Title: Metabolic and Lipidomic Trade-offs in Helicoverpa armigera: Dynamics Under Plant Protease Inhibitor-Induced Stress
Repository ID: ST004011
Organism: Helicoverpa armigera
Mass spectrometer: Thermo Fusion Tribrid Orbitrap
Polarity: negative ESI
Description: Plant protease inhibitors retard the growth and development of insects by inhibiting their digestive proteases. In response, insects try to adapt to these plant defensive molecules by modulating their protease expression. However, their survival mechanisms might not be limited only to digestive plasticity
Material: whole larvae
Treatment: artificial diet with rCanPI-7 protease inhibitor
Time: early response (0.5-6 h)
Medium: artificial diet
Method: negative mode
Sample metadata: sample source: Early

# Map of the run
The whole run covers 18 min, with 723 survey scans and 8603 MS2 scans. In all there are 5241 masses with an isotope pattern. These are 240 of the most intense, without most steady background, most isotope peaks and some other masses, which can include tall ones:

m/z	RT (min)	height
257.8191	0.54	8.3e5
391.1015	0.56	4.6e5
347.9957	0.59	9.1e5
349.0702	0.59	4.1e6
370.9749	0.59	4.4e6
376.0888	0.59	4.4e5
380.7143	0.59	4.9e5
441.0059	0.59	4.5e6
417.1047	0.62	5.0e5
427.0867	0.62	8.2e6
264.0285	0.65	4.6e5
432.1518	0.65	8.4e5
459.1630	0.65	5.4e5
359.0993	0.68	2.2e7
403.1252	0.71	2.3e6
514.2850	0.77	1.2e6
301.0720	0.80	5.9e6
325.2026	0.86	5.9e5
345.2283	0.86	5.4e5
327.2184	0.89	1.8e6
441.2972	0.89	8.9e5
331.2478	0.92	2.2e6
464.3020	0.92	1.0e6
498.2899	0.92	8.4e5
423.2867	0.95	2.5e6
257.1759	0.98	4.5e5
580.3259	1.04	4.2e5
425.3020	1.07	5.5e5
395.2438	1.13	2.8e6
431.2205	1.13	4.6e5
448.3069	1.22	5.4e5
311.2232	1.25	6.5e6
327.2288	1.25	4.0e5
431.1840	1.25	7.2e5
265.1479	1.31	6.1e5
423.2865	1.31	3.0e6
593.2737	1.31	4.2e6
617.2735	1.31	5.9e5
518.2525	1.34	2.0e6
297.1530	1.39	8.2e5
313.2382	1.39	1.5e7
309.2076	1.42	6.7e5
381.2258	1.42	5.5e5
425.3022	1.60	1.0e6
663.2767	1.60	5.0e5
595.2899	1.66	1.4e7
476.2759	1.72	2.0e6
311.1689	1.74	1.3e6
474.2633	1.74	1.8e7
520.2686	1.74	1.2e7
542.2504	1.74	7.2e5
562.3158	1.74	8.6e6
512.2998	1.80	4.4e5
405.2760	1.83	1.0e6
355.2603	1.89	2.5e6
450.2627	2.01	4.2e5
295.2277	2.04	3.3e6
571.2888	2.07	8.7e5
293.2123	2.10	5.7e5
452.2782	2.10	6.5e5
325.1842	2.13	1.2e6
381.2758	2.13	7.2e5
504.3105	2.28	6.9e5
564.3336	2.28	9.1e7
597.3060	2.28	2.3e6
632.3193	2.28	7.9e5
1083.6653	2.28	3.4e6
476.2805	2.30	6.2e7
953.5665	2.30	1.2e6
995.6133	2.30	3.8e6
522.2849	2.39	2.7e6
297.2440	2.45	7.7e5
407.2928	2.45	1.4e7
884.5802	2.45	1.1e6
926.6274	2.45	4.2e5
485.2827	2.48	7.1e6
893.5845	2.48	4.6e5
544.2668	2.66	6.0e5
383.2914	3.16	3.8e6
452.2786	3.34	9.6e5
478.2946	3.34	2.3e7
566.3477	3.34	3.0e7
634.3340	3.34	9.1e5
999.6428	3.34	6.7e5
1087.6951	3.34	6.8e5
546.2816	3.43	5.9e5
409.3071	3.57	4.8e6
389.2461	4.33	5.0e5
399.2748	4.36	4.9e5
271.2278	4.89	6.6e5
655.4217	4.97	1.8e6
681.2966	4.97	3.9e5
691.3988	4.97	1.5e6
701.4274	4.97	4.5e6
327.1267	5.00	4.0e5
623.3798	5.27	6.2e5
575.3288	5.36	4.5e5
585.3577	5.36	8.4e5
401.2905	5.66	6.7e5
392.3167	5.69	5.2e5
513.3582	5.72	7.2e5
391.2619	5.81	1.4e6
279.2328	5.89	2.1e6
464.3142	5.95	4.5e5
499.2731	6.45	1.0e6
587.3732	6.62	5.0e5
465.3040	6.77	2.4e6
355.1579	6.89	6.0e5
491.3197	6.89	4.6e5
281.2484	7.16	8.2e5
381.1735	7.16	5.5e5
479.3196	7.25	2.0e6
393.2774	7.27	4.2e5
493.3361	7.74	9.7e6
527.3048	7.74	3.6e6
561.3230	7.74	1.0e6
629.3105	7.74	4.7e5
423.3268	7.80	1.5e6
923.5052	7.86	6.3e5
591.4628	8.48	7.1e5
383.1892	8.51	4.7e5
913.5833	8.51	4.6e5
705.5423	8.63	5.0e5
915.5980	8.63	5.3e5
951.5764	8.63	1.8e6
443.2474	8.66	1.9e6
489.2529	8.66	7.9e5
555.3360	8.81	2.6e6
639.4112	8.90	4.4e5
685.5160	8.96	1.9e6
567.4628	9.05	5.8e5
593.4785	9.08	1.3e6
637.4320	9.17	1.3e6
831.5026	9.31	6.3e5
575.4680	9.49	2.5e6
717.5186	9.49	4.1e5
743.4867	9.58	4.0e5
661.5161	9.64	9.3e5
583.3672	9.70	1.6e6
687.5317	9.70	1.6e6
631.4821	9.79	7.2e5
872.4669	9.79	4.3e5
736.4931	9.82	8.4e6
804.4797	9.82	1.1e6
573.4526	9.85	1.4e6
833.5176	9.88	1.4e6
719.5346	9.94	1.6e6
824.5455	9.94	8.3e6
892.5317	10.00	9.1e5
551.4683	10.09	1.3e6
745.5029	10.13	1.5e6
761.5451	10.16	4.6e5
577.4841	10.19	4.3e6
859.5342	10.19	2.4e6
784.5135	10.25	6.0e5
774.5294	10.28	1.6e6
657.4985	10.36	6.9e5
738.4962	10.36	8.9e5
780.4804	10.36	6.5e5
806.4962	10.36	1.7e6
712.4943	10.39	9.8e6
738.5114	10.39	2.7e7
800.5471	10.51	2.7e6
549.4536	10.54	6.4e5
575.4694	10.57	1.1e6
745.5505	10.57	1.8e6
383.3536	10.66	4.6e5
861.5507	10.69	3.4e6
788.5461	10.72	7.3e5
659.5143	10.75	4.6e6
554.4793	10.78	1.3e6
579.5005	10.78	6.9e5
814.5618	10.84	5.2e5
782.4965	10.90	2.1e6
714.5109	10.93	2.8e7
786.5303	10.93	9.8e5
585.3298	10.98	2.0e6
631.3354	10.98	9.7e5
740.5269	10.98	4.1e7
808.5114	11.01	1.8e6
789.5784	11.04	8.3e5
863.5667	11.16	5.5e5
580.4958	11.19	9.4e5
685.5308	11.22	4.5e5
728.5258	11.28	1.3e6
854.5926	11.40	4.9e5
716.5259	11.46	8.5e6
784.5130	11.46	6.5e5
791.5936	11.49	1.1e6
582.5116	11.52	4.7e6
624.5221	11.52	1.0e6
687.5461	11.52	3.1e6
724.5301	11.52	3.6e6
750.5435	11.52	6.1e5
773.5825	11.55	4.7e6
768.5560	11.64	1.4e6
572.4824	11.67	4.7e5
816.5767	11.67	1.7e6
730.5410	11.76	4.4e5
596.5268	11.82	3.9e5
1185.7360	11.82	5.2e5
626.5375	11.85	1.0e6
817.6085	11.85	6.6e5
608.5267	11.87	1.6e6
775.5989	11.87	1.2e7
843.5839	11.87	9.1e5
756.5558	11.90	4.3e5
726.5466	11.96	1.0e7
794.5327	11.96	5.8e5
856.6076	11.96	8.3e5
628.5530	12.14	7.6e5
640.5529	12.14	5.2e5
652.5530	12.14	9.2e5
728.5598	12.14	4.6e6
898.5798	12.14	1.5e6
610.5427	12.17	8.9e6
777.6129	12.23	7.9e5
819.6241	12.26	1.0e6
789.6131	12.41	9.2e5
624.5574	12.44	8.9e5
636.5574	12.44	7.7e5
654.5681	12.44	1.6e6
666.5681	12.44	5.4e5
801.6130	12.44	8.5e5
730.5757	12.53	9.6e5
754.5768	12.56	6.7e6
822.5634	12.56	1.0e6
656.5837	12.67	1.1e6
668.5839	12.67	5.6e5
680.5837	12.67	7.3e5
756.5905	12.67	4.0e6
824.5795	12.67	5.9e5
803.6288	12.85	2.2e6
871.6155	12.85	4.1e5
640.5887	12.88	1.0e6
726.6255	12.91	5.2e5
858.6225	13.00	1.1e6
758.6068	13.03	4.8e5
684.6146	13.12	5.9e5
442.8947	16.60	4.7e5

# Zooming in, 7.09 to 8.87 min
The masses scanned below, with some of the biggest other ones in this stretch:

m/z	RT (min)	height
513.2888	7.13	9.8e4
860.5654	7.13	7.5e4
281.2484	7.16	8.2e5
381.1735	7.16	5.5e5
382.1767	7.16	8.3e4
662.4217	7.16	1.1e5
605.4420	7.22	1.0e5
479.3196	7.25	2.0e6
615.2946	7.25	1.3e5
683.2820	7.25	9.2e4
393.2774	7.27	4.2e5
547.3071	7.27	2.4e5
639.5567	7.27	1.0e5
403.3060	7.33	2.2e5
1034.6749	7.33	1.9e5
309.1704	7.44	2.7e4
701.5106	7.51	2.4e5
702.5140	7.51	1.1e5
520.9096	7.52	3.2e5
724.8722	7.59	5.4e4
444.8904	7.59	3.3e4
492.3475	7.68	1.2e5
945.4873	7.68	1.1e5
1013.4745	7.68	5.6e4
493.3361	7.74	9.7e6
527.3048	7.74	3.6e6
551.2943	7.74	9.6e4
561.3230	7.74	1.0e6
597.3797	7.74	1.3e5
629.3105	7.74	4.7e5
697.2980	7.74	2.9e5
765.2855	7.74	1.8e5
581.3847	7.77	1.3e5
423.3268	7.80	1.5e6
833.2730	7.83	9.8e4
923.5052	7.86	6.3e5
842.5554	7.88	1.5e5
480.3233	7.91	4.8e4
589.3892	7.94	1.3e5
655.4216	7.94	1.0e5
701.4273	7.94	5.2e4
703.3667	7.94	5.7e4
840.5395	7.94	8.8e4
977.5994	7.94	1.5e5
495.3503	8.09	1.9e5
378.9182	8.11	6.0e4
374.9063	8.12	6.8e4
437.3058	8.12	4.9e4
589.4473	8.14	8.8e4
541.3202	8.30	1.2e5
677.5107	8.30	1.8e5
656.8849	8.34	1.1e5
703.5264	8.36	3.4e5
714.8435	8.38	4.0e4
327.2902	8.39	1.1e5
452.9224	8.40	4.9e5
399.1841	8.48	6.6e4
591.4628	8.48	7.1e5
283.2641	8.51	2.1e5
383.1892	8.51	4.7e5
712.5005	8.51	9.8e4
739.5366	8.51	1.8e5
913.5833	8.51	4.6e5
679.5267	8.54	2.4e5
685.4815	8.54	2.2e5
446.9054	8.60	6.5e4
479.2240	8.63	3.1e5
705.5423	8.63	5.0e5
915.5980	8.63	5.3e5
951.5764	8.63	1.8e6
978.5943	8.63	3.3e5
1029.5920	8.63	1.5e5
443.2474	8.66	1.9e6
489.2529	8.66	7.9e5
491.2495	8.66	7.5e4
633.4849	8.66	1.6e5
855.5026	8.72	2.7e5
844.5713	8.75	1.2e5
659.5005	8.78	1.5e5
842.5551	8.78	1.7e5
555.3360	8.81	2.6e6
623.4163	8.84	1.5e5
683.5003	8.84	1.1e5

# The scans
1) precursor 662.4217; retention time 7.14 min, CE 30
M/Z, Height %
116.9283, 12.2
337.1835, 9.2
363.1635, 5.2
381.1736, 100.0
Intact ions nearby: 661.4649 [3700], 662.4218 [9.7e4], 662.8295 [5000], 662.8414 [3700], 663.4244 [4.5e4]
Candidate ion formulas, none certain: C44H56NO4- 0.65. Top candidate: [M-H]- of C44H57NO4.

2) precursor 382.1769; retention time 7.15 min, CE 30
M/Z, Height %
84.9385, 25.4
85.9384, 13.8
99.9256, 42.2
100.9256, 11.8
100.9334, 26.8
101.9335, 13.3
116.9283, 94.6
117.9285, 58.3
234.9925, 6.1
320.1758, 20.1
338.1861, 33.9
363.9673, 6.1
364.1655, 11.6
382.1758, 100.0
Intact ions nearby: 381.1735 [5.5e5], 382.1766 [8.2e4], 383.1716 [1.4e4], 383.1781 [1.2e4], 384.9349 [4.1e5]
Neutral losses: H2O to 364.1655, CO2 to 338.1861.

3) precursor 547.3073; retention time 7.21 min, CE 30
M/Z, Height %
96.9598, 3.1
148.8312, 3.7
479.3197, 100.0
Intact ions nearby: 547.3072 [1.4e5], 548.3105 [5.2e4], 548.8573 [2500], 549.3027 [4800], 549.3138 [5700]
C29H48NaO6S-; most likely C28H48O4S as [M-H+HCOONa]-. No structure assigned. (p = 0.72) Class: Steroids and steroid derivatives. This ion alone may not settle the call.

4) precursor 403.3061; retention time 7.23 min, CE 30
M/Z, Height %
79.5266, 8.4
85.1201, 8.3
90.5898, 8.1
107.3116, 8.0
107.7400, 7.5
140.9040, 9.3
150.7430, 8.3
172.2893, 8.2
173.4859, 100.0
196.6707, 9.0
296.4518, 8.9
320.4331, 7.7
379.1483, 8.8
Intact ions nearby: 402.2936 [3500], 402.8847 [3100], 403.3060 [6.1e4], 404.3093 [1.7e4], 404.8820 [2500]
Ion formula probably C22H43O6-. Some main peaks are unassigned, so the spectrum may be mixed.

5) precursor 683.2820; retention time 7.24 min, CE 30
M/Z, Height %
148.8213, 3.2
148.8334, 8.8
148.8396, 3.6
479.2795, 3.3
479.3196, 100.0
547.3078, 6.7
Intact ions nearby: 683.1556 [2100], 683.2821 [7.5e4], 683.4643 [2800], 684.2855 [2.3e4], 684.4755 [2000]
Candidate ion formulas, none certain: C35H43N2O12- 0.21.

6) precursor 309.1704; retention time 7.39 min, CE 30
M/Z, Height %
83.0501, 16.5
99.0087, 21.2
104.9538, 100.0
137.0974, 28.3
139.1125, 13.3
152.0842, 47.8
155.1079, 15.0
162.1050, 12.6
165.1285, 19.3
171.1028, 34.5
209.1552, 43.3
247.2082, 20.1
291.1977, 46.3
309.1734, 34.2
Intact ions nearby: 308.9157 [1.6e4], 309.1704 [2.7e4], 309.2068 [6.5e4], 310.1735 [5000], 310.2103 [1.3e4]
Ion formula probably C17H25O5-. The call may need more than this one scan. (p = 0.51) The spectrum may be mixed.
Peaks:
  309.1734 = C17H25O5- precursor
  209.1552 = C13H21O2-
  171.1028 = C9H15O3-
  165.1285 = C11H17O-
  162.1050 = C11H14O-•
  155.1079 = C9H15O2-
  152.0842 = C9H12O2-•
  139.1125 = C9H15O-
  137.0974 = C9H13O-
  99.0087 = C4H3O3-
  83.0501 = C5H7O-

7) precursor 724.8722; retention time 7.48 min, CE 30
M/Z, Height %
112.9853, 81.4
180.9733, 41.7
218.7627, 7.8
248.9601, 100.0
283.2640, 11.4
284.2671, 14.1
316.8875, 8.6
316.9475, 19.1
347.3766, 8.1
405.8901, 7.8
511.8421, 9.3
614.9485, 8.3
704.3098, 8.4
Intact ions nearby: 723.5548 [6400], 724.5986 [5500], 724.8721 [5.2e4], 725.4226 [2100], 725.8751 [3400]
Likely salt cluster ion: C11H7O18F6Na8-. (p = 0.87)

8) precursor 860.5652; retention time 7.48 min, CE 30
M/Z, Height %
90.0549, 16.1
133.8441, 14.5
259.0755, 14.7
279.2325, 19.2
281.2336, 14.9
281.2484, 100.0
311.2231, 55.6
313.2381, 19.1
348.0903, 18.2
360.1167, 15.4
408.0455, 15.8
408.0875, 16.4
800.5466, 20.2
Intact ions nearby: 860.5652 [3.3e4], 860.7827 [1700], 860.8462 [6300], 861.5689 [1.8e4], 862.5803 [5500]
Tentatively the lipid PC 36:3;O2 (C44H82NO10P, [M+HCOO]-). (p = 0.73).
Peaks:
  800.5466 = C43H79NO10P- loss of C2H4O2
  348.0903 = C21H17O3P-•
  313.2381 = C18H33O4-
  311.2231 = C18H31O4-
  281.2484 = C18H33O2-
  279.2325 = C18H31O2-
  259.0755 = C18H11O2-

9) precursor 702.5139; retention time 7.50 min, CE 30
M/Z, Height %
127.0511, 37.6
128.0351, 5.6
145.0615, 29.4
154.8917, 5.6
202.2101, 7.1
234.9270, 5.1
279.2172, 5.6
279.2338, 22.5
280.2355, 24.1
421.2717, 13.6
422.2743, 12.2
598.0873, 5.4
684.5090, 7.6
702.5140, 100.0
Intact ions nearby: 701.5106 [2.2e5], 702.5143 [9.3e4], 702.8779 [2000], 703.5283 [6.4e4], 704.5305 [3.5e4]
Unknown.

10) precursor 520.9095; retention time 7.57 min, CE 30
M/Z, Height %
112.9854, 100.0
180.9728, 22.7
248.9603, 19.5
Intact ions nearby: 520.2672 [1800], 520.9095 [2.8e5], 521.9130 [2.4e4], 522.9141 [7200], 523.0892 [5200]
Reads as inorganic or metal-containing ion. (p = 0.80)

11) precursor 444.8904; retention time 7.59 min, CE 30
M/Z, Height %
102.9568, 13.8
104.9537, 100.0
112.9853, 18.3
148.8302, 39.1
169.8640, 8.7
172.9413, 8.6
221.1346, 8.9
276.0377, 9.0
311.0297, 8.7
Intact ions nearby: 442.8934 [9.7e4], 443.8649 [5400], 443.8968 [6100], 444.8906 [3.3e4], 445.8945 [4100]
Reads as inorganic or metal-containing ion. (p = 0.80)

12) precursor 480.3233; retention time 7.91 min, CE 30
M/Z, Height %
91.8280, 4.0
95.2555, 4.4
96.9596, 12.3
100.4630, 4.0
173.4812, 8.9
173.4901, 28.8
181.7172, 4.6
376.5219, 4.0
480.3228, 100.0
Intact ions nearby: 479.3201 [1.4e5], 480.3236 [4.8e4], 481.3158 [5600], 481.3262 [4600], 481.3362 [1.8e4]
Ion formula probably C28H47O4S-. What was isolated is the M+1 isotope of that ion.

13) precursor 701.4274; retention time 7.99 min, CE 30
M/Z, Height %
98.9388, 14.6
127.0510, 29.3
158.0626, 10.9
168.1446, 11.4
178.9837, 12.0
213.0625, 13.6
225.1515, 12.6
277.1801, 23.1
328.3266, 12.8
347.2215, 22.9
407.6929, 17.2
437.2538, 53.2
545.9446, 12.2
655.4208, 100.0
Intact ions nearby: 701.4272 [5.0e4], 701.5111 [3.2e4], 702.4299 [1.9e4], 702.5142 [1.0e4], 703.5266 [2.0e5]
Ion formula probably C40H61O10-. A better scan would help confirm this. (p = 0.83).
Peaks:
  655.4208 = C39H59O8- loss of CH2O2
  437.2538 = C24H37O7-
  347.2215 = C21H31O4-
  277.1801 = C17H25O3-
  213.0625 = C6H13O8-
  178.9837 = C4H3O8-

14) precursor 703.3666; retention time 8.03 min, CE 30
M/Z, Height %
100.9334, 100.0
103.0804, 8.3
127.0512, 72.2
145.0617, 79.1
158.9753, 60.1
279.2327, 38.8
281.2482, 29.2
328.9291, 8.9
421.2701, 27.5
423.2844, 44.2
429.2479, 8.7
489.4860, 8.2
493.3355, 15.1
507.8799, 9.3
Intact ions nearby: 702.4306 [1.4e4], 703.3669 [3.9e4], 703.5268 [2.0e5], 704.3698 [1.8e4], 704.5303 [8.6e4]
No annotation. The spectrum may be mixed.

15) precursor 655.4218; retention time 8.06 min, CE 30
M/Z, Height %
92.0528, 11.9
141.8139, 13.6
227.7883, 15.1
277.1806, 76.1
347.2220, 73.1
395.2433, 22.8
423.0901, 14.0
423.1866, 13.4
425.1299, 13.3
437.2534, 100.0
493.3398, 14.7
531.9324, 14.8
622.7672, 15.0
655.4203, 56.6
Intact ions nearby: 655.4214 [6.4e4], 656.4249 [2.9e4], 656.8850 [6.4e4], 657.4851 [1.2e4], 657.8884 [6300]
Tentatively CC(C)(C)c1cc(CCC(=O)OCC(CO)(CO)COC(=O)CCc2cc(C(C)(C)C)c(O)c(C(C)(C)C)c2)cc(C(C)(C)C)c1O (C39H60O8, [M-H]-). A better scan would help confirm this. (p = 0.60).
Ranked candidates for C39H60O8 [M-H]-:
  0.60 CC(C)(C)c1cc(CCC(=O)OCC(CO)(CO)COC(=O)CCc2cc(C(C)(C)C)c(O)c(C(C)(C)C)c2)cc(C(C)(C)C)c1O
  0.40 other
Peaks:
  655.4203 = C39H59O8- precursor
  437.2534 = C24H37O7-
  395.2433 = C22H35O6-
  347.2220 = C21H31O4-
  277.1806 = C17H25O3-

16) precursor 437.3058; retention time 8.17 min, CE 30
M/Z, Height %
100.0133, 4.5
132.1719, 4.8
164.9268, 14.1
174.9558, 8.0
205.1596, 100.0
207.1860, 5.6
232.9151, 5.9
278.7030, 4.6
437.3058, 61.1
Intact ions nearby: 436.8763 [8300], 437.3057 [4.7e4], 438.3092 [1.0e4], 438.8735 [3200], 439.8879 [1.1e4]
[M-H]- of C29H42O3; probably (2,4-ditert-butylphenyl) 3,5-ditert-butyl-4-hydroxybenzoate, CC(C)(C)c1ccc(OC(=O)c2cc(C(C)(C)C)c(O)c(C(C)(C)C)c2)c(C(C)(C)C)c1 or a near isomer. (p = 0.71).
Ranked candidates for C29H42O3 [M-H]-:
  0.48 (2,4-ditert-butylphenyl) 3,5-ditert-butyl-4-hydroxybenzoate, CC(C)(C)c1ccc(OC(=O)c2cc(C(C)(C)C)c(O)c(C(C)(C)C)c2)c(C(C)(C)C)c1
  0.52 other
Peaks:
  437.3058 = C29H41O3- precursor
  205.1596 = C14H21O-

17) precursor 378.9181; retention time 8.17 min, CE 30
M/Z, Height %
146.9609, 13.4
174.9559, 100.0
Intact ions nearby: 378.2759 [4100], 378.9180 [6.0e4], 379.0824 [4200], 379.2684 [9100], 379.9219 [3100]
Reads as inorganic or metal-containing ion. (p = 0.65)

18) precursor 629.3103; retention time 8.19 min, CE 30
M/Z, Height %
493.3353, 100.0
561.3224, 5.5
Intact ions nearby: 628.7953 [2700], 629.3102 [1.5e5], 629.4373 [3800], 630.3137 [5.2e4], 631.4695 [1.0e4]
Candidate ion formulas, none certain: C30H49N2O10S- 0.14.

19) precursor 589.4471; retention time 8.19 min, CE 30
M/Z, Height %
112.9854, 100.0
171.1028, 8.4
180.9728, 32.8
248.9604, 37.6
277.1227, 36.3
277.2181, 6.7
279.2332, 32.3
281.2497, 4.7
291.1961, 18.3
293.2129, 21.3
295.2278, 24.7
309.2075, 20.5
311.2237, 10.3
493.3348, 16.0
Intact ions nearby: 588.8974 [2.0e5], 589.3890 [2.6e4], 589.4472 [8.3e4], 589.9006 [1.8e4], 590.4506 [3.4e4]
Ion formula probably C36H61O6-. Some main peaks are unassigned, so the spectrum may be mixed. The spectrum may be mixed.

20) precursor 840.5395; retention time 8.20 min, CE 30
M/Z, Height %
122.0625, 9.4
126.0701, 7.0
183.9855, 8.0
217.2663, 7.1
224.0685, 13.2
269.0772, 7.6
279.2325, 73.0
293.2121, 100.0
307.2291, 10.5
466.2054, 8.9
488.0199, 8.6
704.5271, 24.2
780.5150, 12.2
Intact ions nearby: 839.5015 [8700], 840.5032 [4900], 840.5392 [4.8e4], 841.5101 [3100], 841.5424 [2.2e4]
Likely the lipid PC 36:5;O (C44H78NO9P, [M+HCOO]-). (p = 0.82).
Peaks:
  780.5150 = C43H75NO9P- loss of C2H4O2
  307.2291 = C19H31O3-
  293.2121 = C18H29O3-
  279.2325 = C18H31O2-
  224.0685 = C7H15NO5P-

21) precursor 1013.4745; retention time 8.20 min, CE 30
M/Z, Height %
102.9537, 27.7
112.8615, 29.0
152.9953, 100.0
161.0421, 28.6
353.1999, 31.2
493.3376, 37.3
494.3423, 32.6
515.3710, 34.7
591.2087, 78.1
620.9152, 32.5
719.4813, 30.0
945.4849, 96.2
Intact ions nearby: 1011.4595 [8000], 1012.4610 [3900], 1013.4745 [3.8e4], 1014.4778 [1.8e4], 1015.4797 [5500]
Ion formula probably C48H80NaO17P2-. This ion alone may not settle the call. (p = 0.50).
Peaks:
  161.0421 = C4H10NaO5-

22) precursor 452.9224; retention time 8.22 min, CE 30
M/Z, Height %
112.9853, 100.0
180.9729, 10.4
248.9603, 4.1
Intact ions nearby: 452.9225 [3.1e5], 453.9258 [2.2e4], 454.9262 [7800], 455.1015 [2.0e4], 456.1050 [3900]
Likely salt cluster ion: C7H7O14Na6-. (p = 0.96)

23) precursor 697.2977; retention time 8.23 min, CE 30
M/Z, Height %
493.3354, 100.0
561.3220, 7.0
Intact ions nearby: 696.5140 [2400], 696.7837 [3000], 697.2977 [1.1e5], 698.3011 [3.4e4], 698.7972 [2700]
Candidate ion formulas, none certain: C36H45N2O12- 0.18.

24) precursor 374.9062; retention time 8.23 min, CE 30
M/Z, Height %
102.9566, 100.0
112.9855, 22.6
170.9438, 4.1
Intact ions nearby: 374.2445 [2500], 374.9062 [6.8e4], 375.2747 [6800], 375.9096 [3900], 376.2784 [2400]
Likely salt cluster ion: C5H5O10ClNa5-. (p = 0.97)

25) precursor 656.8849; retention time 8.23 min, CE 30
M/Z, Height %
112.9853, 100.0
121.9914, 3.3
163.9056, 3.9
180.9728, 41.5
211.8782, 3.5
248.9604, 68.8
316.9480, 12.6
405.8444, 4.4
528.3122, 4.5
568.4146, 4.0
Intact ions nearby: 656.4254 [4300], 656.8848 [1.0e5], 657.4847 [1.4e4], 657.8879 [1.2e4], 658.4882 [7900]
Reads as inorganic or metal-containing ion. (p = 0.80)

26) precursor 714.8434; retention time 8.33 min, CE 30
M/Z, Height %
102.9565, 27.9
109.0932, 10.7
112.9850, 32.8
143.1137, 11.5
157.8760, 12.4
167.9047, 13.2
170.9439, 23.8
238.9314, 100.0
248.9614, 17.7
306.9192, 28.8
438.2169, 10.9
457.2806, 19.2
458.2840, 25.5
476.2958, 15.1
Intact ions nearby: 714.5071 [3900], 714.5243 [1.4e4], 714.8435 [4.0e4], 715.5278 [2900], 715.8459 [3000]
Likely salt cluster ion: C10H10O20ClNa10-. (p = 0.71)

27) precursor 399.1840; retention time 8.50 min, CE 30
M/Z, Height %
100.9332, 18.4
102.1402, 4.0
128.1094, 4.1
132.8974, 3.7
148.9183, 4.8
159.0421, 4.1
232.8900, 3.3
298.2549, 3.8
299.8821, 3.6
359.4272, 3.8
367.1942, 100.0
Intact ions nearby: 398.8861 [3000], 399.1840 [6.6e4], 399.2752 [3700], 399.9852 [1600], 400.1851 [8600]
Candidate ion formulas, none certain: C20H31O6S- 0.13.

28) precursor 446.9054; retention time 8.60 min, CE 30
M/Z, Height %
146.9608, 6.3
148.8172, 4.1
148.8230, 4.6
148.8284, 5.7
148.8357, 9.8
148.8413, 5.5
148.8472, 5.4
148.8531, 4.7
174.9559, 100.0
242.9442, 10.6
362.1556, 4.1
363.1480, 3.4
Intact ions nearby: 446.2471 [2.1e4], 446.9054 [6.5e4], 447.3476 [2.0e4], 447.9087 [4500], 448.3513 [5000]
Reads as inorganic or metal-containing ion. (p = 0.80)

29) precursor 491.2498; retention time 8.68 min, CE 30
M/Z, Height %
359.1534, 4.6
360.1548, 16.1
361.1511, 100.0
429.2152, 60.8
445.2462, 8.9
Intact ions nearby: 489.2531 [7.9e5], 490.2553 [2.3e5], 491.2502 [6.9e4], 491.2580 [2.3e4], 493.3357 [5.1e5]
Candidate ion formulas, none certain: C26H40N2O3PS- 0.09.

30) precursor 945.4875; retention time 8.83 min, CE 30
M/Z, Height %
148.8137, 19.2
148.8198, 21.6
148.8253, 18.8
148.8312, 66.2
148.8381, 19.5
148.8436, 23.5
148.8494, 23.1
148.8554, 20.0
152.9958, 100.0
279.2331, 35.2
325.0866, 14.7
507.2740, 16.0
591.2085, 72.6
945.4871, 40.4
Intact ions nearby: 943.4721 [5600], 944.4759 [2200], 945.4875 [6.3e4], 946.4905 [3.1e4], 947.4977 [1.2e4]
This mass peaks at the same time as that of scan 21, which has this ion among its fragments, so it may be a piece broken off in the ion source. Without that clue: The ion is C45H80NaO15P2-. This ion alone may not settle the call.

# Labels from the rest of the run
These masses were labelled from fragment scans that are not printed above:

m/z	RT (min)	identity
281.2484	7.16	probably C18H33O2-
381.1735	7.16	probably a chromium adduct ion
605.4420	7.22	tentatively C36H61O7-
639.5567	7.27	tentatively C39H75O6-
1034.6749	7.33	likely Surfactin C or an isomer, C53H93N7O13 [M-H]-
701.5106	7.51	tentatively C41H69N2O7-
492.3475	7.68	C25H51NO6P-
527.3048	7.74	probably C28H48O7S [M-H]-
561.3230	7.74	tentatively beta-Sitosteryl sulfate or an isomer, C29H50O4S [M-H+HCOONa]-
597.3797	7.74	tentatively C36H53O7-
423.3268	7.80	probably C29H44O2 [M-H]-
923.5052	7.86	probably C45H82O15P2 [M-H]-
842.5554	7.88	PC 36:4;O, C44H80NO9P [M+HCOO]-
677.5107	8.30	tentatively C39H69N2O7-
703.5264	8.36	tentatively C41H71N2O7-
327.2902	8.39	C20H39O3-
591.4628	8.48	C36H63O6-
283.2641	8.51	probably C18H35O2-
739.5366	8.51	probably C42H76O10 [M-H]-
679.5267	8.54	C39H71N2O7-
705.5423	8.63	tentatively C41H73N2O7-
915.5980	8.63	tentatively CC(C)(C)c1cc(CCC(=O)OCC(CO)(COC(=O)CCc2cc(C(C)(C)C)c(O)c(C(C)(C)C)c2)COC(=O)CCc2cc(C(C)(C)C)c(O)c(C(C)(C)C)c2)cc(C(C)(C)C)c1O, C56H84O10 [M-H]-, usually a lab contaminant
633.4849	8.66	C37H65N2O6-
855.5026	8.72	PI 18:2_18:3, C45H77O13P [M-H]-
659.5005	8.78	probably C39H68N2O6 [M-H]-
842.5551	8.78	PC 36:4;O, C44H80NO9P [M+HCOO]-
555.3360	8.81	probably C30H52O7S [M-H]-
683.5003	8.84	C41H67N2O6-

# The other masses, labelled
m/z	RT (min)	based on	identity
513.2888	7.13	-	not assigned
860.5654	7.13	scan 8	tentatively PC 36:3;O2, C44H82NO10P [M+HCOO]-
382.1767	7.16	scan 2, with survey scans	probably an isotope peak of 381.1735
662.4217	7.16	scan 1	not assigned
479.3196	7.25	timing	probably [M-H]- of the molecule that gives 547.3071 (C28H48O4S)
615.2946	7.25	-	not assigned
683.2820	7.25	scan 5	not assigned
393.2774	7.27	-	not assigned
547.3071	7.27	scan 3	probably C28H48O4S [M-H+HCOONa]-
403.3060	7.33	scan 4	tentatively C22H43O6- (the spectrum may be mixed)
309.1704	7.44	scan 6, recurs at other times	tentatively C17H25O5- (the spectrum may be mixed) (perhaps background, or a peak's tail)
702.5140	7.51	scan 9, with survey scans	probably an isotope peak of 701.5106
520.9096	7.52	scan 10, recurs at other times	probably an inorganic or metal-containing ion (perhaps background, or a peak's tail)
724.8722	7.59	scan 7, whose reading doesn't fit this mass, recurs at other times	not assigned (perhaps background, or a peak's tail)
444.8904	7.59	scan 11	probably an inorganic or metal-containing ion
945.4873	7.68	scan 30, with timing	C45H80NaO15P2-, probably an in-source fragment of the molecule that gives 1013.4745 (tentatively C48H80NaO17P2-)
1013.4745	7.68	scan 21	tentatively C48H80NaO17P2-
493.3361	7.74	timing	probably [M-H]- of the molecule that gives 561.3230 (tentatively beta-Sitosteryl sulfate or an isomer)
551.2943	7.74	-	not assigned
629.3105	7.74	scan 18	not assigned
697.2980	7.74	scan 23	not assigned
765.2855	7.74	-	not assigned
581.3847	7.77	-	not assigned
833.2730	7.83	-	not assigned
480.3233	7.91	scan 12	perhaps an isotope peak of C28H47O4S-
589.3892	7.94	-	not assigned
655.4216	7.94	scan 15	tentatively CC(C)(C)c1cc(CCC(=O)OCC(CO)(CO)COC(=O)CCc2cc(C(C)(C)C)c(O)c(C(C)(C)C)c2)cc(C(C)(C)C)c1O, C39H60O8 [M-H]-, usually a lab contaminant
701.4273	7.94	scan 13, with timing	probably [M+HCOO]- of the molecule that gives 655.4216 (C39H60O8), usually a lab contaminant
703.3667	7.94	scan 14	not assigned
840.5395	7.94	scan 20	likely PC 36:5;O, C44H78NO9P [M+HCOO]-
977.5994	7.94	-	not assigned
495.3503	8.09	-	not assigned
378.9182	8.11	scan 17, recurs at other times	probably an inorganic or metal-containing ion (perhaps background, or a peak's tail)
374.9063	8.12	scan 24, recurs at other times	probably a salt cluster ion (perhaps background, or a peak's tail)
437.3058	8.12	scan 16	likely (2,4-ditert-butylphenyl) 3,5-ditert-butyl-4-hydroxybenzoate or an isomer, C29H42O3 [M-H]-
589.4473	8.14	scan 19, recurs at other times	tentatively C36H61O6- (the spectrum may be mixed) (perhaps background, or a peak's tail)
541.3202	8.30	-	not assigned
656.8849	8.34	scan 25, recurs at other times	probably an inorganic or metal-containing ion (perhaps background, or a peak's tail)
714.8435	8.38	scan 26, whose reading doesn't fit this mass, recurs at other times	not assigned (perhaps background, or a peak's tail)
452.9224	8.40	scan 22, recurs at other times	probably a salt cluster ion (perhaps background, or a peak's tail)
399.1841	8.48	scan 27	not assigned
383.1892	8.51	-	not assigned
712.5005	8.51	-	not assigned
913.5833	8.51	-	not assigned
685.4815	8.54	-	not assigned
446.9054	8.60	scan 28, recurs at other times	probably an inorganic or metal-containing ion (perhaps background, or a peak's tail)
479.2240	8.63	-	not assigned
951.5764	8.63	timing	probably [M+Cl]- of the molecule that gives 915.5980 (C56H84O10), usually a lab contaminant
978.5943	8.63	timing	probably [M+NO3]- of the molecule that gives 915.5980 (C56H84O10), usually a lab contaminant
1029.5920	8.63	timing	probably [M+CF3COO]- of the molecule that gives 915.5980 (C56H84O10), usually a lab contaminant
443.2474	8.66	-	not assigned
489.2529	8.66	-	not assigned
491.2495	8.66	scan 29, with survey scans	probably an isotope peak of 489.2529
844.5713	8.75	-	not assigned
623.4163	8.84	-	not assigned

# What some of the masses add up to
- At 7.27 min, 2 masses probably come from one molecule, C28H48O4S: 547.3071 [M-H+HCOONa]- and 479.3196 [M-H]-.
- At 7.74 min, 2 masses probably come from one molecule, tentatively beta-Sitosteryl sulfate or an isomer (C29H50O4S): 561.3230 [M-H+HCOONa]- and 493.3361 [M-H]-.
- At 7.94 min, 2 masses probably come from one molecule, tentatively CC(C)(C)c1cc(CCC(=O)OCC(CO)(CO)COC(=O)CCc2cc(C(C)(C)C)c(O)c(C(C)(C)C)c2)cc(C(C)(C)C)c1O (C39H60O8), usually a lab contaminant: 655.4216 [M-H]- and 701.4273 [M+HCOO]-.
- At 8.63 min, 4 masses probably come from one molecule, tentatively CC(C)(C)c1cc(CCC(=O)OCC(CO)(COC(=O)CCc2cc(C(C)(C)C)c(O)c(C(C)(C)C)c2)COC(=O)CCc2cc(C(C)(C)C)c(O)c(C(C)(C)C)c2)cc(C(C)(C)C)c1O (C56H84O10), usually a lab contaminant: 915.5980 [M-H]-, 951.5764 [M+Cl]-, 978.5943 [M+NO3]- and 1029.5920 [M+CF3COO]-.